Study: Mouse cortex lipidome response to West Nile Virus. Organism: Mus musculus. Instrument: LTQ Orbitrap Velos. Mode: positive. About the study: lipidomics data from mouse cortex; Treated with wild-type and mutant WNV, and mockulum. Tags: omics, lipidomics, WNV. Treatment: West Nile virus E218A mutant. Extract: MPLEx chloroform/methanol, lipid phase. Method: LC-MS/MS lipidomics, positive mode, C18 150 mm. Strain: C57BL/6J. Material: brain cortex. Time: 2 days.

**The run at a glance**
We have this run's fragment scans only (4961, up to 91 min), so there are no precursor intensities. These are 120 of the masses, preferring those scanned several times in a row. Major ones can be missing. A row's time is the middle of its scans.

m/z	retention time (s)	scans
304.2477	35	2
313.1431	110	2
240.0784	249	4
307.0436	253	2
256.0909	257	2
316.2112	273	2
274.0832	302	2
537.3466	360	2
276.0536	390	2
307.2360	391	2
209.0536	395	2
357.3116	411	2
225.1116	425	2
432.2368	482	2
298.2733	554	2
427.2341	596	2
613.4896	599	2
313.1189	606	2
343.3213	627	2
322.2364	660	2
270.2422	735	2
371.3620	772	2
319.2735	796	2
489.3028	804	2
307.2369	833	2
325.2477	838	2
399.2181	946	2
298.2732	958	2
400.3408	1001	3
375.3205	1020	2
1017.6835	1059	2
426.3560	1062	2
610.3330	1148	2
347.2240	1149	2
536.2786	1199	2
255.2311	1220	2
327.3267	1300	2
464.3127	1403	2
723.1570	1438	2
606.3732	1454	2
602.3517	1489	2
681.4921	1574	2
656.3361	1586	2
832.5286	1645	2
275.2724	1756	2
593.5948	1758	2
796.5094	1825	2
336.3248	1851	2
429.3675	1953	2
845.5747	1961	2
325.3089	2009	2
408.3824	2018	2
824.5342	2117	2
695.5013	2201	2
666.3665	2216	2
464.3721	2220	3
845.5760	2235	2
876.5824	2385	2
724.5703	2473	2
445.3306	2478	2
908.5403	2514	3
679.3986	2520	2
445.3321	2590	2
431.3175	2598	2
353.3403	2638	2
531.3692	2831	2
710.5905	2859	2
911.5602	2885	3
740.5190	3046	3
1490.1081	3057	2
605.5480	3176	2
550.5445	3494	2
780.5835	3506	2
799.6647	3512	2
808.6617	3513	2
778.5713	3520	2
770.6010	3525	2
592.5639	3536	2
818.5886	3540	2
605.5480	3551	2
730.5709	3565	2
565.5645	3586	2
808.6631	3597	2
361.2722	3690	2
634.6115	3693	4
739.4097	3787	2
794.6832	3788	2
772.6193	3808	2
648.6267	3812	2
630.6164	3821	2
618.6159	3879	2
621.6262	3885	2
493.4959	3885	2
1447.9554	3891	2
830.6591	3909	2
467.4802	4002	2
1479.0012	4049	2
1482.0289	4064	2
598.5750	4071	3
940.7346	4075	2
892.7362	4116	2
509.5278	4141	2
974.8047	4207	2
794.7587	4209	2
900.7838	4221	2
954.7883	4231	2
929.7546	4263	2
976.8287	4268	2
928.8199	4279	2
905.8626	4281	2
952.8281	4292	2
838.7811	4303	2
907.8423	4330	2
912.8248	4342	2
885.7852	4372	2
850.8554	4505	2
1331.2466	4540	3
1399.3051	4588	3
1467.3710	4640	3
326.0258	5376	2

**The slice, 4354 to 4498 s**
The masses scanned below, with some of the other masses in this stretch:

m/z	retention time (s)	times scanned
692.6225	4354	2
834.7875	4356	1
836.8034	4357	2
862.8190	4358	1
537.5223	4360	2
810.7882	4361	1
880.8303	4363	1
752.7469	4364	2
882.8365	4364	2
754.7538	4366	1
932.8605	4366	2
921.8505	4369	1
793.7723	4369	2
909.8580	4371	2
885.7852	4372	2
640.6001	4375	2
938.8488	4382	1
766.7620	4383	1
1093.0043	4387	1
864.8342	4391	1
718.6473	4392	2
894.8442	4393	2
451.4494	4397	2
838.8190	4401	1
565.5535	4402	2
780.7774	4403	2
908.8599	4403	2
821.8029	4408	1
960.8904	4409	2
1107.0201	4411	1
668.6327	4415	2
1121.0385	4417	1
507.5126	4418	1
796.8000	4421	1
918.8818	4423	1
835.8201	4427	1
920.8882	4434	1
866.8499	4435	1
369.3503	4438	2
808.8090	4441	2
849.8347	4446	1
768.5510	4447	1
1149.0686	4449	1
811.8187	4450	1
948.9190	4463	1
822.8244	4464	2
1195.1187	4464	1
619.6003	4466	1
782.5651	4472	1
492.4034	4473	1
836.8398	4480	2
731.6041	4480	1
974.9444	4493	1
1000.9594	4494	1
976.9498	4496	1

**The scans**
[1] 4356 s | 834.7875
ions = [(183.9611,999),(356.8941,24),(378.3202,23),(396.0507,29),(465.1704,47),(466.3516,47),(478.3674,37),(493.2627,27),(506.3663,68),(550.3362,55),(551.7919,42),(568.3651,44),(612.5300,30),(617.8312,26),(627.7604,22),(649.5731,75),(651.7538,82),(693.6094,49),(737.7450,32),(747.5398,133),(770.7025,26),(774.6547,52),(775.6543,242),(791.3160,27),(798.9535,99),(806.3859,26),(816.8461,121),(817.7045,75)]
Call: Ion formula probably C53H104NO5+. Some main peaks are unassigned, so the spectrum may be mixed.

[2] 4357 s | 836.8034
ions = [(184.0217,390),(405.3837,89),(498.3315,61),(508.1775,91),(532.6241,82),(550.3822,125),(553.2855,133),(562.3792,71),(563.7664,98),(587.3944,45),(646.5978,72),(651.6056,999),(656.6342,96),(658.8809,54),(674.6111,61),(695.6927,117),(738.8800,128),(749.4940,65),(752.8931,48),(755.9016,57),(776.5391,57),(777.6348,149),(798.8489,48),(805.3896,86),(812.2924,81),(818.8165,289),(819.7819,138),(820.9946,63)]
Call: Ion formula probably C53H106NO5+. A better scan would help confirm this.

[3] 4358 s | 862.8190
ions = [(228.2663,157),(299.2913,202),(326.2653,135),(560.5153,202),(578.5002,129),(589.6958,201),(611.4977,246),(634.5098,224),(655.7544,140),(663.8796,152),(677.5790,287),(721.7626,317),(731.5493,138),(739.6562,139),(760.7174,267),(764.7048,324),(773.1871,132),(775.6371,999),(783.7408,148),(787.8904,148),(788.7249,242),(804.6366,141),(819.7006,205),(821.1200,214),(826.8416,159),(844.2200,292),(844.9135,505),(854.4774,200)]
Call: Ion formula probably C55H108NO5+. A better scan would help confirm this.

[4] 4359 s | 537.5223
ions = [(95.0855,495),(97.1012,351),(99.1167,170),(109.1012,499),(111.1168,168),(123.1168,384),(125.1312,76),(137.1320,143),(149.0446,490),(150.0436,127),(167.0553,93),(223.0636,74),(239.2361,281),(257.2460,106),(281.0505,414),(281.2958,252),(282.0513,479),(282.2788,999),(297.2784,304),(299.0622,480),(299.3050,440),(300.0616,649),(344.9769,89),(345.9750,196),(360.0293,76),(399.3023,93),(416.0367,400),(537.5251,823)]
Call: Fragments with one fitting formula: 137.1320 C10H17+, 123.1168 C9H15+, 111.1168 C8H15+, 109.1012 C8H13+, 99.1167 C7H15+, 97.1012 C7H13+, 95.0855 C7H11+.

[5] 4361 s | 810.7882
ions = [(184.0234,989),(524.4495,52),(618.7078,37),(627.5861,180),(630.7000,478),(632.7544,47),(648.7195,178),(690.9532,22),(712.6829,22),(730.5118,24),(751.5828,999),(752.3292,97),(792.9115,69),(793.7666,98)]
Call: Ion formula probably C51H104NO5+.

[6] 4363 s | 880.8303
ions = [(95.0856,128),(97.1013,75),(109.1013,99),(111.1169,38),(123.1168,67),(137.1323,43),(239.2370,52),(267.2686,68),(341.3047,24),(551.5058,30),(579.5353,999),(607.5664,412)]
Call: triacylglycerol; TG 52:0; C55H106O6; [M+NH4]+.
Fragment ions:
- 607.5664 = C39H75O4+
- 579.5353 = C37H71O4+
- 267.2686 = C18H35O+
- 239.2370 = C16H31O+
- 137.1323 = C10H17+
- 123.1168 = C9H15+
- 109.1013 = C8H13+
- 97.1013 = C7H13+
- 95.0856 = C7H11+

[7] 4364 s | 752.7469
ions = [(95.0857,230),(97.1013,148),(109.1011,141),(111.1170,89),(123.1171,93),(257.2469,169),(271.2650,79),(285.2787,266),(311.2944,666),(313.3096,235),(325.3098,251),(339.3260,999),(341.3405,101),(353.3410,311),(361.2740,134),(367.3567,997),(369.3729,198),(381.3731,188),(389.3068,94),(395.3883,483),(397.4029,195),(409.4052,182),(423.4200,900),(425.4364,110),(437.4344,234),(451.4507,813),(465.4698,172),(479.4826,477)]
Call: Ion C48H98NO4+, likely [M+NH4]+ of C48H94O4; structure open.
Fragment ions:
- 479.4826 = C32H63O2+
- 451.4507 = C30H59O2+
- 437.4344 = C29H57O2+
- 425.4364 = C28H57O2+
- 423.4200 = C28H55O2+
- 409.4052 = C27H53O2+
- 397.4029 = C26H53O2+
- 395.3883 = C26H51O2+
- 381.3731 = C25H49O2+
- 369.3729 = C24H49O2+
- 367.3567 = C24H47O2+
- 353.3410 = C23H45O2+
- 341.3405 = C22H45O2+
- 339.3260 = C22H43O2+
- 325.3098 = C21H41O2+
- 313.3096 = C20H41O2+
- 311.2944 = C20H39O2+
- 285.2787 = C18H37O2+
- 257.2469 = C16H33O2+
- 123.1171 = C9H15+
- 111.1170 = C8H15+
- 109.1011 = C8H13+
- 97.1013 = C7H13+
- 95.0857 = C7H11+

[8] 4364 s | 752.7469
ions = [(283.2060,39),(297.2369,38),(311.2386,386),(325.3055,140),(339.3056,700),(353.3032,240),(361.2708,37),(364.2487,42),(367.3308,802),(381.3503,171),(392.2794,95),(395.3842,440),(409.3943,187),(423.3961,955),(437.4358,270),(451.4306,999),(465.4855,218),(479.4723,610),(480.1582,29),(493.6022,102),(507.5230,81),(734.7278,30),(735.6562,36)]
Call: Ion formula probably C48H98NO4+. A better scan would help confirm this. Some main peaks are unassigned, so the spectrum may be mixed.

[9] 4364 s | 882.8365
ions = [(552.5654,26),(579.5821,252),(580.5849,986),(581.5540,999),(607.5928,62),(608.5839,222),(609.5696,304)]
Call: The ion is C55H110NO6+. What was isolated is the M+2 isotope of that ion.

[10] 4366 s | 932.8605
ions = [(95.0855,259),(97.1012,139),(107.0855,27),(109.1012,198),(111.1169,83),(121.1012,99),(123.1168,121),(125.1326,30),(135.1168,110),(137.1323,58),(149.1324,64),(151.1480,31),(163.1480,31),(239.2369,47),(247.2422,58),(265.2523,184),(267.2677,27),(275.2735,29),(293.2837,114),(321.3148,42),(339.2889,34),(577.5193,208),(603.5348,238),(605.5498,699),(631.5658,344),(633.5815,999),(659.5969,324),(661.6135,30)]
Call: Lipid: TG 56:2 (C59H110O6, [M+NH4]+).
Fragment ions:
- 659.5969 = C43H79O4+
- 633.5815 = C41H77O4+
- 631.5658 = C41H75O4+
- 605.5498 = C39H73O4+
- 603.5348 = C39H71O4+
- 577.5193 = C37H69O4+
- 321.3148 = C22H41O+
- 293.2837 = C20H37O+
- 265.2523 = C18H33O+
- 247.2422 = C18H31+
- 239.2369 = C16H31O+
- 149.1324 = C11H17+
- 137.1323 = C10H17+
- 135.1168 = C10H15+
- 123.1168 = C9H15+
- 121.1012 = C9H13+
- 111.1169 = C8H15+
- 109.1012 = C8H13+
- 97.1012 = C7H13+
- 95.0855 = C7H11+

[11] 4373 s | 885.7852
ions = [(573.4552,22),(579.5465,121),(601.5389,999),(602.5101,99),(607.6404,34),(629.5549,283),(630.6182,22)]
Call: Ion C55H106NaO6+, likely [M+Na]+ of C55H106O6; structure open. Likely class: Glycerolipids. A better scan would help confirm this.
Fragment ions:
- 601.5389 = C36H73O6+
- 579.5465 = C39H72NaO+

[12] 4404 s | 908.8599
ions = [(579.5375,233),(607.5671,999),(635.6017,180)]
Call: triacylglycerol; TG 54:0; C57H110O6; [M+NH4]+.
Fragment ions:
- 607.5671 = C39H75O4+
- 579.5375 = C37H71O4+

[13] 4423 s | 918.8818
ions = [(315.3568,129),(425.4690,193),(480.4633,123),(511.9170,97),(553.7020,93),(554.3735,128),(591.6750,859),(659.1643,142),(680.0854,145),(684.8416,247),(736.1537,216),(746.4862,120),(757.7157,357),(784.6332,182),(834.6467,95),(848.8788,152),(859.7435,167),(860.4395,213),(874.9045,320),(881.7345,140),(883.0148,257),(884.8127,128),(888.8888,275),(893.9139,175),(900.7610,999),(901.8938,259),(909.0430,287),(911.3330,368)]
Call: Ion formula probably C59H116NO5+. A better scan would help confirm this.

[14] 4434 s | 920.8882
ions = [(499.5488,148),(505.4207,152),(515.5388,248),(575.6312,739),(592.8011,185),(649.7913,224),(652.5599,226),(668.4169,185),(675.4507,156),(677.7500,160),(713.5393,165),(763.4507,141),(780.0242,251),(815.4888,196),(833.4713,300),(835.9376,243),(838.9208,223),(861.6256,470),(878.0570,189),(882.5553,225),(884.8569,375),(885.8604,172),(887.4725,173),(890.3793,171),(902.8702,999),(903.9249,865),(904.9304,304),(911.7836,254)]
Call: Ion formula probably C59H116NO5+. What was isolated is the M+2 isotope of that ion.

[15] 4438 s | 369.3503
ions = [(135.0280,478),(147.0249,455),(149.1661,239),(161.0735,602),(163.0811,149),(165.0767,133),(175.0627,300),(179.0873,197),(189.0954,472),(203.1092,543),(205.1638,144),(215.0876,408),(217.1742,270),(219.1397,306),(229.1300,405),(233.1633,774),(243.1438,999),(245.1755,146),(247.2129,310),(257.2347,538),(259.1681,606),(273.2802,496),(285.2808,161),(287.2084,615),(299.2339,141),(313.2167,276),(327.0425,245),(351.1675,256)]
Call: The ion is C27H45+. A better scan would help confirm this. Some main peaks are unassigned, so the spectrum may be mixed.

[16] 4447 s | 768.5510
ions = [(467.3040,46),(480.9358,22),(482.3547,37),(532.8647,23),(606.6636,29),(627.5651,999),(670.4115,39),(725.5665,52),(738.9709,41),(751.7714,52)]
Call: Ion formula probably C43H79NO8P+.

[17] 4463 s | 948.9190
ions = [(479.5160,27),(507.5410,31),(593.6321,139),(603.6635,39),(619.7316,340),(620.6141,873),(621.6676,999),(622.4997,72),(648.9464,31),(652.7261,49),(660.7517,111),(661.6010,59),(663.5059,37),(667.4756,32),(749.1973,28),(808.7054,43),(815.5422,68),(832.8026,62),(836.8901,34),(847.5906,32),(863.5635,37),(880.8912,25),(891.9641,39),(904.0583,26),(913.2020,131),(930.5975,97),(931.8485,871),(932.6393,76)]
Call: Ion formula probably C61H120NO5+. What was isolated is the M+2 isotope of that ion.

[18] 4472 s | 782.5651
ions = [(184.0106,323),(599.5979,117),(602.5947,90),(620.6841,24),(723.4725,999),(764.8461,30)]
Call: Ion formula probably C44H81NO8P+. Some main peaks are unassigned, so the spectrum may be mixed.

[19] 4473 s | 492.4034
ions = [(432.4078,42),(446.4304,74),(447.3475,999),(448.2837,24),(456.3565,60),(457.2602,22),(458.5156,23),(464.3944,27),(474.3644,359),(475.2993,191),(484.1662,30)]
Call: Ion formula probably C30H54NO4+.
Fragment ions:
- 447.3475 = C28H47O4+

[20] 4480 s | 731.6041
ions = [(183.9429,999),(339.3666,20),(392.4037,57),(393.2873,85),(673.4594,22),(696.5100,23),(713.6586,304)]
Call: Ion formula probably C41H84N2O6P+. A better scan would help confirm this. Some main peaks are unassigned, so the spectrum may be mixed.

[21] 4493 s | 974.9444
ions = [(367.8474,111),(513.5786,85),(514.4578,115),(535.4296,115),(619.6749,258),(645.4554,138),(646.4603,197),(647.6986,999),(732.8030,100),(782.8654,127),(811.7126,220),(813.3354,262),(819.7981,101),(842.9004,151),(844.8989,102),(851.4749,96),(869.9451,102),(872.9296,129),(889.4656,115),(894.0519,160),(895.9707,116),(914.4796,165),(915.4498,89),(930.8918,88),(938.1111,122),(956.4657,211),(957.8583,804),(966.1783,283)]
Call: Ion formula probably C63H124NO5+. A better scan would help confirm this.

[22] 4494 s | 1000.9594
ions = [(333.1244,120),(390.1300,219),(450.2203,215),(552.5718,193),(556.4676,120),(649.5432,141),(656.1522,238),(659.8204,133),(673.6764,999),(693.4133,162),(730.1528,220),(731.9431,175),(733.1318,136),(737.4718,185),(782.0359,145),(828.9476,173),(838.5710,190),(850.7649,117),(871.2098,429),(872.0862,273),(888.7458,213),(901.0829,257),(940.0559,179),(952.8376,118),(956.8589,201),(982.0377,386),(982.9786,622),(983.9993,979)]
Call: Ion formula probably C65H126NO5+.

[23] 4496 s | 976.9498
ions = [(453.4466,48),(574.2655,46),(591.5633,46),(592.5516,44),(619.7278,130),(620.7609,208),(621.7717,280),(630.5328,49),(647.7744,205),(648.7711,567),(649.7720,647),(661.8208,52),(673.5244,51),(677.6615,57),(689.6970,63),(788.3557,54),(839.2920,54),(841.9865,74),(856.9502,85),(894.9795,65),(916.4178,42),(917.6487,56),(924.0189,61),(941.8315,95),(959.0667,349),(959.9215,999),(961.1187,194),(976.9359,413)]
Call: Ion formula probably C63H124NO5+. What was isolated is the M+2 isotope of that ion.

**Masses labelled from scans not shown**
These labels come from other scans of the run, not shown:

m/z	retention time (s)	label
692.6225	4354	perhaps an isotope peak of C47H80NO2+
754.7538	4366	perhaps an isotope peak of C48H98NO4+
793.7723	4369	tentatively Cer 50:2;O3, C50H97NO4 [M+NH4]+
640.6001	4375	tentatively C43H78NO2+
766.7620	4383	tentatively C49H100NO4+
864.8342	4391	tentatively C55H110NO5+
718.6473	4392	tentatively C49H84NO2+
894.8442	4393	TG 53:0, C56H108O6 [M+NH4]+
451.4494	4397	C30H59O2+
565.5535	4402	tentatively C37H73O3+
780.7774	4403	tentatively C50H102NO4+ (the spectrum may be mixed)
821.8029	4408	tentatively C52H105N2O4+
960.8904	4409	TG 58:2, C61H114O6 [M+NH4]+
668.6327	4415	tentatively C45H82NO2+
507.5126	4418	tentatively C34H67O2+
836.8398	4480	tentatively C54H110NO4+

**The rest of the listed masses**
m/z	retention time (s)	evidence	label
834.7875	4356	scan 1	tentatively C53H104NO5+ (the spectrum may be mixed)
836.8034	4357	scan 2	tentatively C53H106NO5+
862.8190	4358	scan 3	tentatively C55H108NO5+
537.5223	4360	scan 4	unknown
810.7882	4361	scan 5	tentatively C51H104NO5+
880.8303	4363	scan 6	TG 52:0, C55H106O6 [M+NH4]+
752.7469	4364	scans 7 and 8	probably C48H94O4 [M+NH4]+
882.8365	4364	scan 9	perhaps an isotope peak of C55H110NO6+
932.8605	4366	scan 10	TG 56:2, C59H110O6 [M+NH4]+
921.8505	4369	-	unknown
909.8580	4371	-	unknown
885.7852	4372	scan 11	probably C55H106O6 [M+Na]+
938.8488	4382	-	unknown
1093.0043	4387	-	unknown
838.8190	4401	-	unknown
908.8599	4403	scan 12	TG 54:0, C57H110O6 [M+NH4]+
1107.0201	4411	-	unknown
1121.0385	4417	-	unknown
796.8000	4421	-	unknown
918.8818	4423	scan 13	tentatively C59H116NO5+
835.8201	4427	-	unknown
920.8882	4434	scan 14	perhaps an isotope peak of C59H116NO5+
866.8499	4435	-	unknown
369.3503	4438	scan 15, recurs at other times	probably C27H45+ (the spectrum may be mixed) (perhaps background, or a peak's tail)
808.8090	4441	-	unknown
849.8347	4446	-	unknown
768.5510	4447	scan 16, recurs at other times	tentatively C43H79NO8P+ (perhaps background, or a peak's tail)
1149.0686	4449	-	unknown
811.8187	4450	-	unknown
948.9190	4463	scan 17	perhaps an isotope peak of C61H120NO5+
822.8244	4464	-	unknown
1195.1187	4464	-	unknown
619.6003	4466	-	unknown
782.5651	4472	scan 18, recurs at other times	tentatively C44H81NO8P+ (the spectrum may be mixed) (perhaps background, or a peak's tail)
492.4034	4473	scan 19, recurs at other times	tentatively C30H54NO4+ (perhaps background, or a peak's tail)
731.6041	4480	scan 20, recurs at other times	tentatively C41H84N2O6P+ (the spectrum may be mixed) (perhaps background, or a peak's tail)
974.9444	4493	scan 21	tentatively C63H124NO5+
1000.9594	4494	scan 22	tentatively C65H126NO5+
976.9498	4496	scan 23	perhaps an isotope peak of C63H124NO5+